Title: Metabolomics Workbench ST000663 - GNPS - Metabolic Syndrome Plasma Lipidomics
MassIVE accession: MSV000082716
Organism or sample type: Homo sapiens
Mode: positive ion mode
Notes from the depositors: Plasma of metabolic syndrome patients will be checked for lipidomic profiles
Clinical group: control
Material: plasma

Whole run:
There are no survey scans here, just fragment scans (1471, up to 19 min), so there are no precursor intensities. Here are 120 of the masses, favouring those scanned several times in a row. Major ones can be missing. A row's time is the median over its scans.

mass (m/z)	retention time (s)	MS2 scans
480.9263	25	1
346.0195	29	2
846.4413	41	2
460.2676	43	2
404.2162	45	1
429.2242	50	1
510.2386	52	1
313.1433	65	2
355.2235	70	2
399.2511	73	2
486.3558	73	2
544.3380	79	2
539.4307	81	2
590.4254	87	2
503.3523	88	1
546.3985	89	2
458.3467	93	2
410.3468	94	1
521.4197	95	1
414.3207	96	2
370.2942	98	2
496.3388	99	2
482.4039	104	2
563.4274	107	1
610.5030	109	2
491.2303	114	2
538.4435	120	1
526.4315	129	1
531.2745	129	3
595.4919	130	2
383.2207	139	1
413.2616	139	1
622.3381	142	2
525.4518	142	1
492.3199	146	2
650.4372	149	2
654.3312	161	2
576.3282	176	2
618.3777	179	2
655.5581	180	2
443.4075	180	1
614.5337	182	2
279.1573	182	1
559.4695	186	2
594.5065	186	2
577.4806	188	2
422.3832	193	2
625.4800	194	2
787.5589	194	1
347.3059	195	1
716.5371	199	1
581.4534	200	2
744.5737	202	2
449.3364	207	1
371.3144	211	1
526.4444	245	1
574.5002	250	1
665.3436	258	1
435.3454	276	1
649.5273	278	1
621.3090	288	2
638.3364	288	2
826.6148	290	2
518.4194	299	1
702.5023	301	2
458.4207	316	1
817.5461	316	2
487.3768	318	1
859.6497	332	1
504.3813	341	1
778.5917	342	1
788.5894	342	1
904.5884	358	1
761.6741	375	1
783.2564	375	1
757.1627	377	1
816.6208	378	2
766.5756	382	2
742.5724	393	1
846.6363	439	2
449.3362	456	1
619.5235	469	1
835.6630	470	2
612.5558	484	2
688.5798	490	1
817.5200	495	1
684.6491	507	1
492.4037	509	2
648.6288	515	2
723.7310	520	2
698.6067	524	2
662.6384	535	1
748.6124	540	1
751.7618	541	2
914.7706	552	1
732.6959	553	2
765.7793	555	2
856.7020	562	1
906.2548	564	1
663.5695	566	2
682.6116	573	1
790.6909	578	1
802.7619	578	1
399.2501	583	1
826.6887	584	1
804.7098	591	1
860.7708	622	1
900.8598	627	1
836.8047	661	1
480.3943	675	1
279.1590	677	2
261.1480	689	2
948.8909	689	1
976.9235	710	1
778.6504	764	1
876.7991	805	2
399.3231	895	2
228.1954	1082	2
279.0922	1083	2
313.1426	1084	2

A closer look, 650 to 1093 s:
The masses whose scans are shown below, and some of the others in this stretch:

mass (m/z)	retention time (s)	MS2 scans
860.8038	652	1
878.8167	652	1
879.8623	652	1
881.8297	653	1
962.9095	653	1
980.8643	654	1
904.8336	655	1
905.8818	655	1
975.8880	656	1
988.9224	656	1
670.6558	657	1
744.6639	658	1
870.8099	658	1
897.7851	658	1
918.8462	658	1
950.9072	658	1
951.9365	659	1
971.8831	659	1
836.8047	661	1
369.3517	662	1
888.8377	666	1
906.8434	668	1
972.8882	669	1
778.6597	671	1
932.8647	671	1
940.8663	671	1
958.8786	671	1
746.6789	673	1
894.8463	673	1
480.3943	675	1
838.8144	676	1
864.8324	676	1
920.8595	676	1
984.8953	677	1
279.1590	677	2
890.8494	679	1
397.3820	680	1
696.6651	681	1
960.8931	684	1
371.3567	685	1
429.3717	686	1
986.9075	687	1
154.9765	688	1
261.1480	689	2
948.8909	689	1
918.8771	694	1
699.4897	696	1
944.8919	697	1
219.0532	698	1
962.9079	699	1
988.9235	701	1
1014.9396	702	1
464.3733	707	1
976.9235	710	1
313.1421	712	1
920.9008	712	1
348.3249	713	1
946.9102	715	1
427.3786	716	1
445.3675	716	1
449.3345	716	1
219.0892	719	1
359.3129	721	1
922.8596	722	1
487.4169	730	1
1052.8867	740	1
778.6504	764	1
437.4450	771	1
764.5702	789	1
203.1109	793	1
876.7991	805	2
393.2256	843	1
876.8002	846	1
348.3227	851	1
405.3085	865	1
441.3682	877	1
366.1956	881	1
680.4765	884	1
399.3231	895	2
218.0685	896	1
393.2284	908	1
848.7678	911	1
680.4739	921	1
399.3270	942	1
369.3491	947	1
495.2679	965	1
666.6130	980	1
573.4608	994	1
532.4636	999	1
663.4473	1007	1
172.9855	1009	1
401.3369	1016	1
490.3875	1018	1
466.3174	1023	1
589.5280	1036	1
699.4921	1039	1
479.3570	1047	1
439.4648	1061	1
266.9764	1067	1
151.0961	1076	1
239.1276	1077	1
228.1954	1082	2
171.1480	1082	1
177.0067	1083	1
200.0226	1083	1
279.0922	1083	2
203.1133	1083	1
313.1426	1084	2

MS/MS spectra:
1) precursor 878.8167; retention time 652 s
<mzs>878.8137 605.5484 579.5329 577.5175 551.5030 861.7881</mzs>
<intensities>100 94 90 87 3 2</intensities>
triacylglycerol; TG 52:1; C55H104O6; [M+NH4]+.
Annotated peaks: m/z 577.5175 C37H69O4+ | m/z 579.5329 C37H71O4+ | m/z 605.5484 C39H73O4+ | m/z 878.8137 C55H108NO6+ (precursor)

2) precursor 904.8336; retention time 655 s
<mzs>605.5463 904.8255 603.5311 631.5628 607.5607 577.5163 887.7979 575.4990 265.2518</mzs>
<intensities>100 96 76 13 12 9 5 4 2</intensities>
[M+NH4]+ of TG 54:2, C57H106O6 (rule-based lipid annotation).
Annotated peaks: m/z 577.5163 C37H69O4+ | m/z 603.5311 C39H71O4+ | m/z 605.5463 C39H73O4+ | m/z 631.5628 C41H75O4+ | m/z 904.8255 C57H110NO6+ (precursor)

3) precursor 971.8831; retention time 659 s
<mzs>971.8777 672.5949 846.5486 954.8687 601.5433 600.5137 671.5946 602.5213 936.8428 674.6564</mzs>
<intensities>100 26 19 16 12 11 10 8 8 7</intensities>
Best ion formula, uncertain: C62H116NO6+. The selected precursor is its M+1 isotope peak.

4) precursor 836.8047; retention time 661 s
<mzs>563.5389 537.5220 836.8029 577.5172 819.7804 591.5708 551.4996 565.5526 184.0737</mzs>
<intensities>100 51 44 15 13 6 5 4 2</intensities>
Best ion formula, uncertain: C53H106NO5+.
Annotated peaks: m/z 537.5220 C35H69O3+ | m/z 563.5389 C37H71O3+ | m/z 591.5708 C39H75O3+ | m/z 819.7804 C53H103O5+ (NH3 lost) | m/z 836.8029 C53H106NO5+ (precursor)

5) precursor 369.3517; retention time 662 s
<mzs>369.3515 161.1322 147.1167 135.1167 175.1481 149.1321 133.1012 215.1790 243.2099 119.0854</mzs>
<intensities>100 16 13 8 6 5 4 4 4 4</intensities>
Composition C27H45+; not identified further.
Annotated peaks: m/z 119.0854 C9H11+ | m/z 133.1012 C10H13+ | m/z 135.1167 C10H15+ | m/z 147.1167 C11H15+ | m/z 149.1321 C11H17+ | m/z 161.1322 C12H17+ | m/z 175.1481 C13H19+ (C14H26 lost) | m/z 215.1790 C16H23+ (C11H22 lost) | m/z 243.2099 C18H27+ (C9H18 lost) | m/z 369.3515 C27H45+ (precursor)

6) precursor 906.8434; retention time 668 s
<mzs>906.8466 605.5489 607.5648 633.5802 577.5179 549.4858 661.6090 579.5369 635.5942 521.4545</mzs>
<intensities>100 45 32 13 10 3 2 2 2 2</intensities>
[M+NH4]+ of TG 54:1, C57H108O6 (rule-based lipid annotation).
Annotated peaks: m/z 549.4858 C35H65O4+ | m/z 577.5179 C37H69O4+ | m/z 579.5369 C37H71O4+ | m/z 605.5489 C39H73O4+ | m/z 607.5648 C39H75O4+ | m/z 633.5802 C41H77O4+ | m/z 661.6090 C43H81O4+ | m/z 906.8466 C57H112NO6+ (precursor)

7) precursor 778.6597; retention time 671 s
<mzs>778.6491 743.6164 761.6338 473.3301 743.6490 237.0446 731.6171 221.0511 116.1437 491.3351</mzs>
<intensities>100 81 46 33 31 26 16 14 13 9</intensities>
Losses from the precursor: NH3 to 761.6338. Low-mass fragments fit 116.1437 C7H18N+.

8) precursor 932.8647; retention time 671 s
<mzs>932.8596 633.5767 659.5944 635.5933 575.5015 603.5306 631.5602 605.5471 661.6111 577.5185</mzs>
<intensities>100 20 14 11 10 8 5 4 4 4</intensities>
triacylglycerol; TG 56:2; C59H110O6; [M+NH4]+.
Annotated peaks: m/z 575.5015 C37H67O4+ | m/z 577.5185 C37H69O4+ | m/z 605.5471 C39H73O4+ | m/z 635.5933 C41H79O4+ | m/z 659.5944 C43H79O4+ | m/z 661.6111 C43H81O4+ | m/z 932.8596 C59H114NO6+ (precursor)

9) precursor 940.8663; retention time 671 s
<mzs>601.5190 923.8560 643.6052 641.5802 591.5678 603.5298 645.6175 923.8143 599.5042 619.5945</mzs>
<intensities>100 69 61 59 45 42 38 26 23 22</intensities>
Best ion formula, uncertain: C61H114NO5+.
Annotated peaks: m/z 591.5678 C39H75O3+ | m/z 599.5042 C39H67O4+ | m/z 601.5190 C39H69O4+ | m/z 643.6052 C43H79O3+ | m/z 645.6175 C43H81O3+

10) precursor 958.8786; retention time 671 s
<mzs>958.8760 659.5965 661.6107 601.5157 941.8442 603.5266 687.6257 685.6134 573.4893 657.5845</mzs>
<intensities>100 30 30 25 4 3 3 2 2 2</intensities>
triacylglycerol; TG 58:3; C61H112O6; [M+NH4]+. Only the total of carbons and double bonds is known.
Annotated peaks: m/z 573.4893 C37H65O4+ | m/z 601.5157 C39H69O4+ | m/z 657.5845 C43H77O4+ | m/z 659.5965 C43H79O4+ | m/z 661.6107 C43H81O4+ | m/z 685.6134 C45H81O4+ | m/z 687.6257 C45H83O4+ | m/z 958.8760 C61H116NO6+ (precursor)

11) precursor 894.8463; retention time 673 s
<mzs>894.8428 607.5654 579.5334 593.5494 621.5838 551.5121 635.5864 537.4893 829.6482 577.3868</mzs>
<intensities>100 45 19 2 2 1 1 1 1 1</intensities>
Level 3: TG 53:0 | C56H108O6 | [M+NH4]+.
Annotated peaks: m/z 579.5334 C37H71O4+ | m/z 593.5494 C38H73O4+ | m/z 607.5654 C39H75O4+ | m/z 621.5838 C40H77O4+ | m/z 894.8428 C56H112NO6+ (precursor)

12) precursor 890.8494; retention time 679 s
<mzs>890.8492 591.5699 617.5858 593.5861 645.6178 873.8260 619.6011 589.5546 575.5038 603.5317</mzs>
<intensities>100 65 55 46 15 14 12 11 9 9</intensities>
Best ion formula, uncertain: C57H112NO5+.
Annotated peaks: m/z 589.5546 C39H73O3+ | m/z 591.5699 C39H75O3+ | m/z 593.5861 C39H77O3+ | m/z 617.5858 C41H77O3+ | m/z 619.6011 C41H79O3+ | m/z 645.6178 C43H81O3+ | m/z 873.8260 C57H109O5+ (NH3 lost) | m/z 890.8492 C57H112NO5+ (precursor)

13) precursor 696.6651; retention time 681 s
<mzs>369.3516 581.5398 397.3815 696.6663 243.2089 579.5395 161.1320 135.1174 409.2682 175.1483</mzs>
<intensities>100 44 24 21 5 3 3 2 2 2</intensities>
cholesteryl ester; CE 20:1; C47H82O2; [M+NH4]+.
Annotated peaks: m/z 369.3516 C27H45+ | m/z 397.3815 C29H49+ | m/z 696.6663 C47H86NO2+ (precursor)

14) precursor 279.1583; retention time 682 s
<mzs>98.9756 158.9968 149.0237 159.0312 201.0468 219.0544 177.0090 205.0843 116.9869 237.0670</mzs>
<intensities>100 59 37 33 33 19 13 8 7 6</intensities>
Likely calcium adduct ion: CaC10H27N2O4+.

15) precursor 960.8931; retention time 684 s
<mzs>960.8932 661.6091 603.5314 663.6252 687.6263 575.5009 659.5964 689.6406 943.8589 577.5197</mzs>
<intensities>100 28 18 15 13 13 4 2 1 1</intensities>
[M+NH4]+ of TG 58:2, C61H114O6 (rule-based lipid annotation).
Annotated peaks: m/z 575.5009 C37H67O4+ | m/z 577.5197 C37H69O4+ | m/z 603.5314 C39H71O4+ | m/z 659.5964 C43H79O4+ | m/z 661.6091 C43H81O4+ | m/z 663.6252 C43H83O4+ | m/z 687.6263 C45H83O4+ | m/z 689.6406 C45H85O4+ | m/z 960.8932 C61H118NO6+ (precursor)

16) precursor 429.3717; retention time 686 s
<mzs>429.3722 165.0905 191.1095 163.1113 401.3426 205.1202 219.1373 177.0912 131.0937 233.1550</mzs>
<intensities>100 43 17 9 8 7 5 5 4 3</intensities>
Best ion formula, uncertain: C29H49O2+. A better scan would help confirm this.
Annotated peaks: m/z 163.1113 C11H15O+ | m/z 165.0905 C10H13O2+ | m/z 177.0912 C11H13O2+ | m/z 219.1373 C14H19O2+ | m/z 401.3426 C27H45O2+ (C2H4 lost) | m/z 429.3722 C29H49O2+ (precursor)

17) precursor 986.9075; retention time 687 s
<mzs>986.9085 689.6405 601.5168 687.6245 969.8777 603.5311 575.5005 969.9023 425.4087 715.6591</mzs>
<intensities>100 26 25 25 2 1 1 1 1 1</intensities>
Level 3: TG 60:3 | C63H116O6 | [M+NH4]+.
Annotated peaks: m/z 601.5168 C39H69O4+ | m/z 603.5311 C39H71O4+ | m/z 687.6245 C45H83O4+ | m/z 689.6405 C45H85O4+ | m/z 986.9085 C63H120NO6+ (precursor)

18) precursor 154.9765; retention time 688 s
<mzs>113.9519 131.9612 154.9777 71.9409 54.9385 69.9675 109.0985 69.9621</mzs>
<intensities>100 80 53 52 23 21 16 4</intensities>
Likely inorganic or metal-containing ion.

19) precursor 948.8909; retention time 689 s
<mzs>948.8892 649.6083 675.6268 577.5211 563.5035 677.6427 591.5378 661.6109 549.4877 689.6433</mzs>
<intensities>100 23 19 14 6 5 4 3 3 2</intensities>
[M+NH4]+ of TG 57:1, C60H114O6 (rule-based lipid annotation).
Annotated peaks: m/z 549.4877 C35H65O4+ | m/z 563.5035 C36H67O4+ | m/z 577.5211 C37H69O4+ | m/z 661.6109 C43H81O4+ | m/z 675.6268 C44H83O4+ | m/z 677.6427 C44H85O4+ | m/z 689.6433 C45H85O4+ | m/z 948.8892 C60H118NO6+ (precursor)

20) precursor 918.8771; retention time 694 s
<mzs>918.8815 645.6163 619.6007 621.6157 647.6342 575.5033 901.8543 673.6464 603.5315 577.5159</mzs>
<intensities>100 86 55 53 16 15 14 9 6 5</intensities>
Best ion formula, uncertain: C59H116NO5+.
Annotated peaks: m/z 577.5159 C37H69O4+ | m/z 619.6007 C41H79O3+ | m/z 621.6157 C41H81O3+ | m/z 645.6163 C43H81O3+ | m/z 647.6342 C43H83O3+ | m/z 673.6464 C45H85O3+ | m/z 901.8543 C59H113O5+ (NH3 lost) | m/z 918.8815 C59H116NO5+ (precursor)

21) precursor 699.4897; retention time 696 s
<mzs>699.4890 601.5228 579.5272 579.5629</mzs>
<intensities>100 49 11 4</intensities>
Best ion formula, uncertain: C37H73NaO8P+. A better scan would help confirm this.

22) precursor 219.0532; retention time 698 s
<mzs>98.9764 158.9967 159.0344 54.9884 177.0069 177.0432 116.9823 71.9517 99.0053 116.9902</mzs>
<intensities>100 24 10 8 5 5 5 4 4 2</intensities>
Likely metal adduct ion.

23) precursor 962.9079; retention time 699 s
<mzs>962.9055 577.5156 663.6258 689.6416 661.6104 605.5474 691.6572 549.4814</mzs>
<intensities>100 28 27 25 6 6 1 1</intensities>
triacylglycerol; TG 58:1; C61H116O6; [M+NH4]+. Only the total of carbons and double bonds is known.
Annotated peaks: m/z 577.5156 C37H69O4+ | m/z 605.5474 C39H73O4+ | m/z 661.6104 C43H81O4+ | m/z 663.6258 C43H83O4+ | m/z 689.6416 C45H85O4+ | m/z 691.6572 C45H87O4+ | m/z 962.9055 C61H120NO6+ (precursor)

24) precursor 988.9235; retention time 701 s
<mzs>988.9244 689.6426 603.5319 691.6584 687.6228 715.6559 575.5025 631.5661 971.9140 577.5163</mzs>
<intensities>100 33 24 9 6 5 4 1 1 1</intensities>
Lipid: TG 60:2 (C63H118O6, [M+NH4]+).
Annotated peaks: m/z 575.5025 C37H67O4+ | m/z 603.5319 C39H71O4+ | m/z 689.6426 C45H85O4+ | m/z 691.6584 C45H87O4+ | m/z 715.6559 C47H87O4+ | m/z 988.9244 C63H122NO6+ (precursor)

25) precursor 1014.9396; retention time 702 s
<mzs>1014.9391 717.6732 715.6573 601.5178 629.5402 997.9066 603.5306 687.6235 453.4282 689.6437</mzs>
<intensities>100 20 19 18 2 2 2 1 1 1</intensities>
Lipid: TG 62:3 (C65H120O6, [M+NH4]+).
Annotated peaks: m/z 453.4282 C29H57O3+ | m/z 601.5178 C39H69O4+ | m/z 629.5402 C40H71NO4+• | m/z 689.6437 C45H85O4+ | m/z 715.6573 C47H87O4+ | m/z 717.6732 C47H89O4+ | m/z 1014.9391 C65H124NO6+ (precursor)

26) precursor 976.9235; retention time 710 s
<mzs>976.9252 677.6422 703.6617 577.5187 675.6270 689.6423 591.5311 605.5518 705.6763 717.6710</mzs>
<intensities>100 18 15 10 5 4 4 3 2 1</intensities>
Level 3: TG 59:1 | C62H118O6 | [M+NH4]+.
Annotated peaks: m/z 577.5187 C37H69O4+ | m/z 591.5311 C38H71O4+ | m/z 605.5518 C39H73O4+ | m/z 675.6270 C44H83O4+ | m/z 677.6422 C44H85O4+ | m/z 689.6423 C45H85O4+ | m/z 703.6617 C46H87O4+ | m/z 705.6763 C46H89O4+ | m/z 717.6710 C47H89O4+ | m/z 976.9252 C62H122NO6+ (precursor)

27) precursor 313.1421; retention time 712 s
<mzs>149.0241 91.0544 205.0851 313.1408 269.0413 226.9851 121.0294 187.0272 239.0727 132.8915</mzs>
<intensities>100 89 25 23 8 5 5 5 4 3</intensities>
[M+H]+ of C19H20O4; probably Benzyl butyl phthalate, CCCCOC(=O)c1ccccc1C(=O)OCc1ccccc1 or a near isomer. Class: Benzene and substituted derivatives.
Annotated peaks: m/z 91.0544 C7H7+ | m/z 149.0241 C8H5O3+ (C11H16O lost) | m/z 205.0851 C12H13O3+ (C7H8O lost) | m/z 313.1408 C19H21O4+ (precursor)
Structure candidates for C19H20O4 [M+H]+, most likely first: Benzyl butyl phthalate, CCCCOC(=O)c1ccccc1C(=O)OCc1ccccc1, p=0.45 | none of these, p=0.55

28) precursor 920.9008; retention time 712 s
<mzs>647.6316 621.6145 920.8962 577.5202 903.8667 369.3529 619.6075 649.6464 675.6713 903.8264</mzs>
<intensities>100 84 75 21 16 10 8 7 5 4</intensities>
Best ion formula, uncertain: C59H118NO5+.
Annotated peaks: m/z 369.3529 C27H45+ | m/z 621.6145 C41H81O3+ | m/z 647.6316 C43H83O3+ | m/z 649.6464 C43H85O3+ | m/z 920.8962 C59H118NO5+ (precursor)

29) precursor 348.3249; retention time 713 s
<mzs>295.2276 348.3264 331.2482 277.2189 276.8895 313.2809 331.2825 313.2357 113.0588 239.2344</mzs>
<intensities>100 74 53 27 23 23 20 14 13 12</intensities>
No annotation.

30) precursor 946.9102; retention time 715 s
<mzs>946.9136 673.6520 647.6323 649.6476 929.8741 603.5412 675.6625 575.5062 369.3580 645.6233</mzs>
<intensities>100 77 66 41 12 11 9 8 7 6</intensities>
Best ion formula, uncertain: C61H120NO5+.
Annotated peaks: m/z 647.6323 C43H83O3+ | m/z 649.6476 C43H85O3+ | m/z 673.6520 C45H85O3+ | m/z 675.6625 C45H87O3+ | m/z 946.9136 C61H120NO5+ (precursor)

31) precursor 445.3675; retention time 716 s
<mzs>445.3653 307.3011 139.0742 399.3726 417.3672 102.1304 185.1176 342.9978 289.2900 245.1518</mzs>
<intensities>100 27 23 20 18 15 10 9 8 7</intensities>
Best ion formula, uncertain: C29H49O3+.

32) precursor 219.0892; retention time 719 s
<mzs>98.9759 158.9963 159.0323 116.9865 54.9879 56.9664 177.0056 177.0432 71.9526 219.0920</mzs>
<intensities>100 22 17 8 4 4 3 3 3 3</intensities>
Likely metal adduct ion.

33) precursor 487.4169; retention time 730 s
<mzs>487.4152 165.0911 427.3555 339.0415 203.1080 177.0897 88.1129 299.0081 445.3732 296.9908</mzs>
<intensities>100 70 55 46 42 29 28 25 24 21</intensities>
Best ion formula, uncertain: C32H55O3+. A better scan would help confirm this.

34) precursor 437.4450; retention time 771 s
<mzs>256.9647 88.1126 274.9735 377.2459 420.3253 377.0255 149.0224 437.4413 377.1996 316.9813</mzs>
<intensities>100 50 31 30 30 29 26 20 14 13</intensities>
Low-mass fragments fit 88.1126 C5H14N+.

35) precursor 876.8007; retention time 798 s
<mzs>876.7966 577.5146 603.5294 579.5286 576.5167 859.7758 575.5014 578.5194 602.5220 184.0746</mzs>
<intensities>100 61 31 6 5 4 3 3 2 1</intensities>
Level 3: TG 52:2 | C55H102O6 | [M+NH4]+. Sum composition; the individual chains are not resolved.
Annotated peaks: m/z 575.5014 C37H67O4+ | m/z 576.5167 C33H70NO6+ | m/z 859.7758 C55H103O6+ (NH3 lost) | m/z 876.7966 C55H106NO6+ (precursor)

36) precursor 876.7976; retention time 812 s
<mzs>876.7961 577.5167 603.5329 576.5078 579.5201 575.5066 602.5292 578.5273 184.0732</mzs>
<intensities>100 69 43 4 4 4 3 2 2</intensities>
Lipid: TG 52:2 (C55H102O6, [M+NH4]+).
Annotated peaks: m/z 577.5167 C37H69O4+ | m/z 603.5329 C39H71O4+ | m/z 876.7961 C55H106NO6+ (precursor)

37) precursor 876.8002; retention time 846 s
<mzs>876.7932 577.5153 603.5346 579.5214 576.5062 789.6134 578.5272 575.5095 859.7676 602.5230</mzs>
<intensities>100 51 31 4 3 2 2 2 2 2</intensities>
triacylglycerol; TG 52:2; C55H102O6; [M+NH4]+.
Annotated peaks: m/z 577.5153 C37H69O4+ | m/z 603.5346 C39H71O4+ | m/z 876.7932 C55H106NO6+ (precursor)

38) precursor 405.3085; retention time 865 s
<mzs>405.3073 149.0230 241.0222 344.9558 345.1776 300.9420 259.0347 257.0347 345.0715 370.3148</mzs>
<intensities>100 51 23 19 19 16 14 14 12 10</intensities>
Not annotated.

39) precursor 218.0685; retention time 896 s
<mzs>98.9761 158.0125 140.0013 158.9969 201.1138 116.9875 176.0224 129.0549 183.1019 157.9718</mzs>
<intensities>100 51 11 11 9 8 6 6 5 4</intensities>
Likely calcium adduct ion: CaC7H16NO4+.

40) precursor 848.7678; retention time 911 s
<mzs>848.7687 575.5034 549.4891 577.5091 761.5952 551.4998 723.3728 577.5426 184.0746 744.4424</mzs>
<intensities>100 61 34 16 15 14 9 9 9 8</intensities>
Composition C53H102NO6+; not identified further. Class: Glycerolipids.
Annotated peaks: m/z 184.0746 C12H10NO+ | m/z 549.4891 C35H65O4+ | m/z 551.4998 C35H67O4+ | m/z 575.5034 C37H67O4+ | m/z 848.7687 C53H102NO6+ (precursor)

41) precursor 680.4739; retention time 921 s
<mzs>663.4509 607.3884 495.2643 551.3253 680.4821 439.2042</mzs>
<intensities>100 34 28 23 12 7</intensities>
[M+NH4]+ of C42H63O4P; probably Tris(2,4-di-tert-butylphenyl)phosphate, CC(C)(C)c1ccc(OP(=O)(Oc2ccc(C(C)(C)C)cc2C(C)(C)C)Oc2ccc(C(C)(C)C)cc2C(C)(C)C)c(C(C)(C)C)c1 or a near isomer.
Annotated peaks: m/z 439.2042 C26H32O4P+ | m/z 495.2643 C30H40O4P+ (C12H27N lost) | m/z 551.3253 C34H48O4P+ (C8H19N lost) | m/z 607.3884 C38H56O4P+ (C4H11N lost) | m/z 663.4509 C42H64O4P+ (NH3 lost) | m/z 680.4821 C42H67NO4P+ (precursor)
Structure candidates for C42H63O4P [M+NH4]+, most likely first: Tris(2,4-di-tert-butylphenyl)phosphate, CC(C)(C)c1ccc(OP(=O)(Oc2ccc(C(C)(C)C)cc2C(C)(C)C)Oc2ccc(C(C)(C)C)cc2C(C)(C)C)c(C(C)(C)C)c1, p=0.36 | tris(3,5-ditert-butylphenyl) phosphate, CC(C)(C)c1cc(OP(=O)(Oc2cc(C(C)(C)C)cc(C(C)(C)C)c2)Oc2cc(C(C)(C)C)cc(C(C)(C)C)c2)cc(C(C)(C)C)c1, p=0.04 | none of these, p=0.60

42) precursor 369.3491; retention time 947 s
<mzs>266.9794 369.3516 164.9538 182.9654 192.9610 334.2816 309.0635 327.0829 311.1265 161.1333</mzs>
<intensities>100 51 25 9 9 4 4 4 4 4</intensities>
Best ion formula, uncertain: C27H45+. This spectrum alone may not be enough to confirm it.

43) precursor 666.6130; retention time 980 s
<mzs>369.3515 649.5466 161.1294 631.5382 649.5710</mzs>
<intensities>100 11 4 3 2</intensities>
Ion C45H80NO2+, likely [M+NH4]+ of C45H76O2; structure open.
Annotated peaks: m/z 369.3515 C27H45+

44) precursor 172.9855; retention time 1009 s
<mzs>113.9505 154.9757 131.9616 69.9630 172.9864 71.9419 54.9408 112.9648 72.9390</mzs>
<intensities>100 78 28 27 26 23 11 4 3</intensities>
Likely inorganic or metal-containing ion.

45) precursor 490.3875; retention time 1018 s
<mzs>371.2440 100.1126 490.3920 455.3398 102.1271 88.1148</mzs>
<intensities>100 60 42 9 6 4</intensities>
Low-mass fragments fit 102.1271 C6H16N+, 100.1126 C6H14N+. Ranked ion formulas (unconfirmed): C30H52NO4+, score 0.14.

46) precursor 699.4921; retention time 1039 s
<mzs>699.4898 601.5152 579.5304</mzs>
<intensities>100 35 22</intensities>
Ion C37H73NaO8P+, likely [M+Na]+ of C37H73O8P; structure open. Class: Glycerophospholipids.
Annotated peaks: m/z 579.5304 C35H72NaO4+ (C2HO4P lost) | m/z 601.5152 C37H70NaO4+ (H3PO4 lost) | m/z 699.4898 C37H73NaO8P+ (precursor)

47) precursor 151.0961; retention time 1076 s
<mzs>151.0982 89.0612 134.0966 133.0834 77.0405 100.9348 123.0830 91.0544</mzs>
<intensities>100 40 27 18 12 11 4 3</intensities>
No annotation.

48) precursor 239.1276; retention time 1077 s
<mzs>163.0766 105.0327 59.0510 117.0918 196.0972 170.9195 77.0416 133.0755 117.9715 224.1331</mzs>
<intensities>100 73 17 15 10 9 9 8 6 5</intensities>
Best ion formula, uncertain: C13H19O4+. This spectrum alone may not be enough to confirm it.

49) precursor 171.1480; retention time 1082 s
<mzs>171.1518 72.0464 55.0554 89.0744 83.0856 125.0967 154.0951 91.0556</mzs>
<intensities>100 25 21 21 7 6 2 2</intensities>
Low-mass fragments fit 125.0967 C8H13O+, 83.0856 C6H11+.

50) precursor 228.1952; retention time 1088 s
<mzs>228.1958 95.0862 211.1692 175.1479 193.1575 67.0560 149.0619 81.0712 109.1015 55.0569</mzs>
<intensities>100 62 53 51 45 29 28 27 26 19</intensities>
Composition C13H26NO2+; not identified further.
Annotated peaks: m/z 95.0862 C7H11+ (C6H15NO2 lost) | m/z 109.1015 C8H13+ (C5H13NO2 lost) | m/z 175.1479 C13H19+ (2 H2O + NH3 lost) | m/z 193.1575 C13H21O+ (H2O + NH3 lost) | m/z 211.1692 C13H23O2+ (NH3 lost) | m/z 228.1958 C13H26NO2+ (precursor)

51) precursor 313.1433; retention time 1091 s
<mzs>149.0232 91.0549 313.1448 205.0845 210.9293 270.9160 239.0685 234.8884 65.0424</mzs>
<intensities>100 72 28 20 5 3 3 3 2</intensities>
[M+H]+ of C19H20O4: Benzyl butyl phthalate, CCCCOC(=O)c1ccccc1C(=O)OCc1ccccc1, or an isomer much like it.
Annotated peaks: m/z 91.0549 C7H7+ | m/z 149.0232 C8H5O3+ (C11H16O lost) | m/z 313.1448 C19H21O4+ (precursor)
Structure candidates for C19H20O4 [M+H]+, most likely first: Benzyl butyl phthalate, CCCCOC(=O)c1ccccc1C(=O)OCc1ccccc1, p=0.42 | none of these, p=0.58

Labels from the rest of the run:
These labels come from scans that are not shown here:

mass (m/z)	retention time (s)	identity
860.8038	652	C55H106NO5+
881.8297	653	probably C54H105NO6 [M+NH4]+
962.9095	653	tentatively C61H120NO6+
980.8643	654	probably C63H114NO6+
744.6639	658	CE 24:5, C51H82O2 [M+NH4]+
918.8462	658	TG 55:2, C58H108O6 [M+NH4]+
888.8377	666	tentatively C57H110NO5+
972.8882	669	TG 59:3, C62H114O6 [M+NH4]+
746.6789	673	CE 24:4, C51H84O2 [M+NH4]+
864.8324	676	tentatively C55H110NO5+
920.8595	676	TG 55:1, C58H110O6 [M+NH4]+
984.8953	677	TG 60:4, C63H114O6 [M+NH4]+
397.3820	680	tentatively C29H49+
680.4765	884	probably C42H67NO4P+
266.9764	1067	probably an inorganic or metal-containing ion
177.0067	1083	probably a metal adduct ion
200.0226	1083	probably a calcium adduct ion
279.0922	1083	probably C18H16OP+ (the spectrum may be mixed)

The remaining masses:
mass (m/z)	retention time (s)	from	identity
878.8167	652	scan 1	TG 52:1, C55H104O6 [M+NH4]+
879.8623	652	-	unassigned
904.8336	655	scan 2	TG 54:2, C57H106O6 [M+NH4]+
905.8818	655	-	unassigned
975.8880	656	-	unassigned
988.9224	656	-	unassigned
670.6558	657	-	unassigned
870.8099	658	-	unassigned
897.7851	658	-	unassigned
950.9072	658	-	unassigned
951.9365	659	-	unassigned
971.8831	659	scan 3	perhaps an isotope peak of C62H116NO6+
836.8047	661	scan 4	tentatively C53H106NO5+
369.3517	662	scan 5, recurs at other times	C27H45+ (perhaps background, or a peak's tail)
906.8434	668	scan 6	TG 54:1, C57H108O6 [M+NH4]+
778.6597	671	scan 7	unassigned
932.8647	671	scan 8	TG 56:2, C59H110O6 [M+NH4]+
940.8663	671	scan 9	tentatively C61H114NO5+
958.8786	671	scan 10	TG 58:3, C61H112O6 [M+NH4]+
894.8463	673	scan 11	TG 53:0, C56H108O6 [M+NH4]+
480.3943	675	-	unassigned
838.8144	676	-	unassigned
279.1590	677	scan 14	probably a calcium adduct ion
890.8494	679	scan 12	tentatively C57H112NO5+
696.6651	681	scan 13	CE 20:1, C47H82O2 [M+NH4]+
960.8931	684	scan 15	TG 58:2, C61H114O6 [M+NH4]+
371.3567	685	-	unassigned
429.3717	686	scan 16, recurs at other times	tentatively C29H49O2+ (perhaps background, or a peak's tail)
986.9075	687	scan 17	TG 60:3, C63H116O6 [M+NH4]+
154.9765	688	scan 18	probably an inorganic or metal-containing ion
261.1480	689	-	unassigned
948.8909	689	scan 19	TG 57:1, C60H114O6 [M+NH4]+
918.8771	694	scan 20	tentatively C59H116NO5+
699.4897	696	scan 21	tentatively C37H73NaO8P+
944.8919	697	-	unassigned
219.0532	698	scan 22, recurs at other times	probably a metal adduct ion (perhaps background, or a peak's tail)
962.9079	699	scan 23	TG 58:1, C61H116O6 [M+NH4]+
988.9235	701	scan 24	TG 60:2, C63H118O6 [M+NH4]+
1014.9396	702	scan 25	TG 62:3, C65H120O6 [M+NH4]+
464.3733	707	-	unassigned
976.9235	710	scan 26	TG 59:1, C62H118O6 [M+NH4]+
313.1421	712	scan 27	likely Benzyl butyl phthalate or an isomer, C19H20O4 [M+H]+, usually a lab contaminant
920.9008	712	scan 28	tentatively C59H118NO5+
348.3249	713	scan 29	unassigned
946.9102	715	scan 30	tentatively C61H120NO5+
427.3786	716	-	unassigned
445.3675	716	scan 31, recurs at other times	tentatively C29H49O3+ (perhaps background, or a peak's tail)
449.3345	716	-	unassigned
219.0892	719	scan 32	probably a metal adduct ion
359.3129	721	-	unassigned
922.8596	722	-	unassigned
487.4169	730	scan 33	tentatively C32H55O3+
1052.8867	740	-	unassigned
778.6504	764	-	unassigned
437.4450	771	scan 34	unassigned
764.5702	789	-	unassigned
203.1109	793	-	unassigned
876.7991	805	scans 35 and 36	TG 52:2, C55H102O6 [M+NH4]+
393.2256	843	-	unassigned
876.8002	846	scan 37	TG 52:2, C55H102O6 [M+NH4]+
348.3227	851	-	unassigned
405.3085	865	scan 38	unassigned
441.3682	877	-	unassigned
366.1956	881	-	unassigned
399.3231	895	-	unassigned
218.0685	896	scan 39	probably a calcium adduct ion
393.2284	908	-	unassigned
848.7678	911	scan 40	C53H102NO6+
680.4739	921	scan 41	likely Tris(2,4-di-tert-butylphenyl)phosphate or an isomer, C42H63O4P [M+NH4]+, usually a lab contaminant
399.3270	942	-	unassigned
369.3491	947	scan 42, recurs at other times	tentatively C27H45+ (perhaps background, or a peak's tail)
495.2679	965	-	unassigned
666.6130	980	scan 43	probably C45H76O2 [M+NH4]+
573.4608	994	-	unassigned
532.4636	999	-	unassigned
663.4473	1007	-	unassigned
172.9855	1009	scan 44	probably an inorganic or metal-containing ion
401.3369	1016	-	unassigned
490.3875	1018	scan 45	unassigned
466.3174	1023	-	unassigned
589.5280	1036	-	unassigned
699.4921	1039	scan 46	probably C37H73O8P [M+Na]+
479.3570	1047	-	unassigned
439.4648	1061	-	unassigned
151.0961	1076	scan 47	unassigned
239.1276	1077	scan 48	tentatively C13H19O4+
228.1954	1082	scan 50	C13H26NO2+
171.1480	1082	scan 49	unassigned
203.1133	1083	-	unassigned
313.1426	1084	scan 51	Benzyl butyl phthalate or an isomer, C19H20O4 [M+H]+, usually a lab contaminant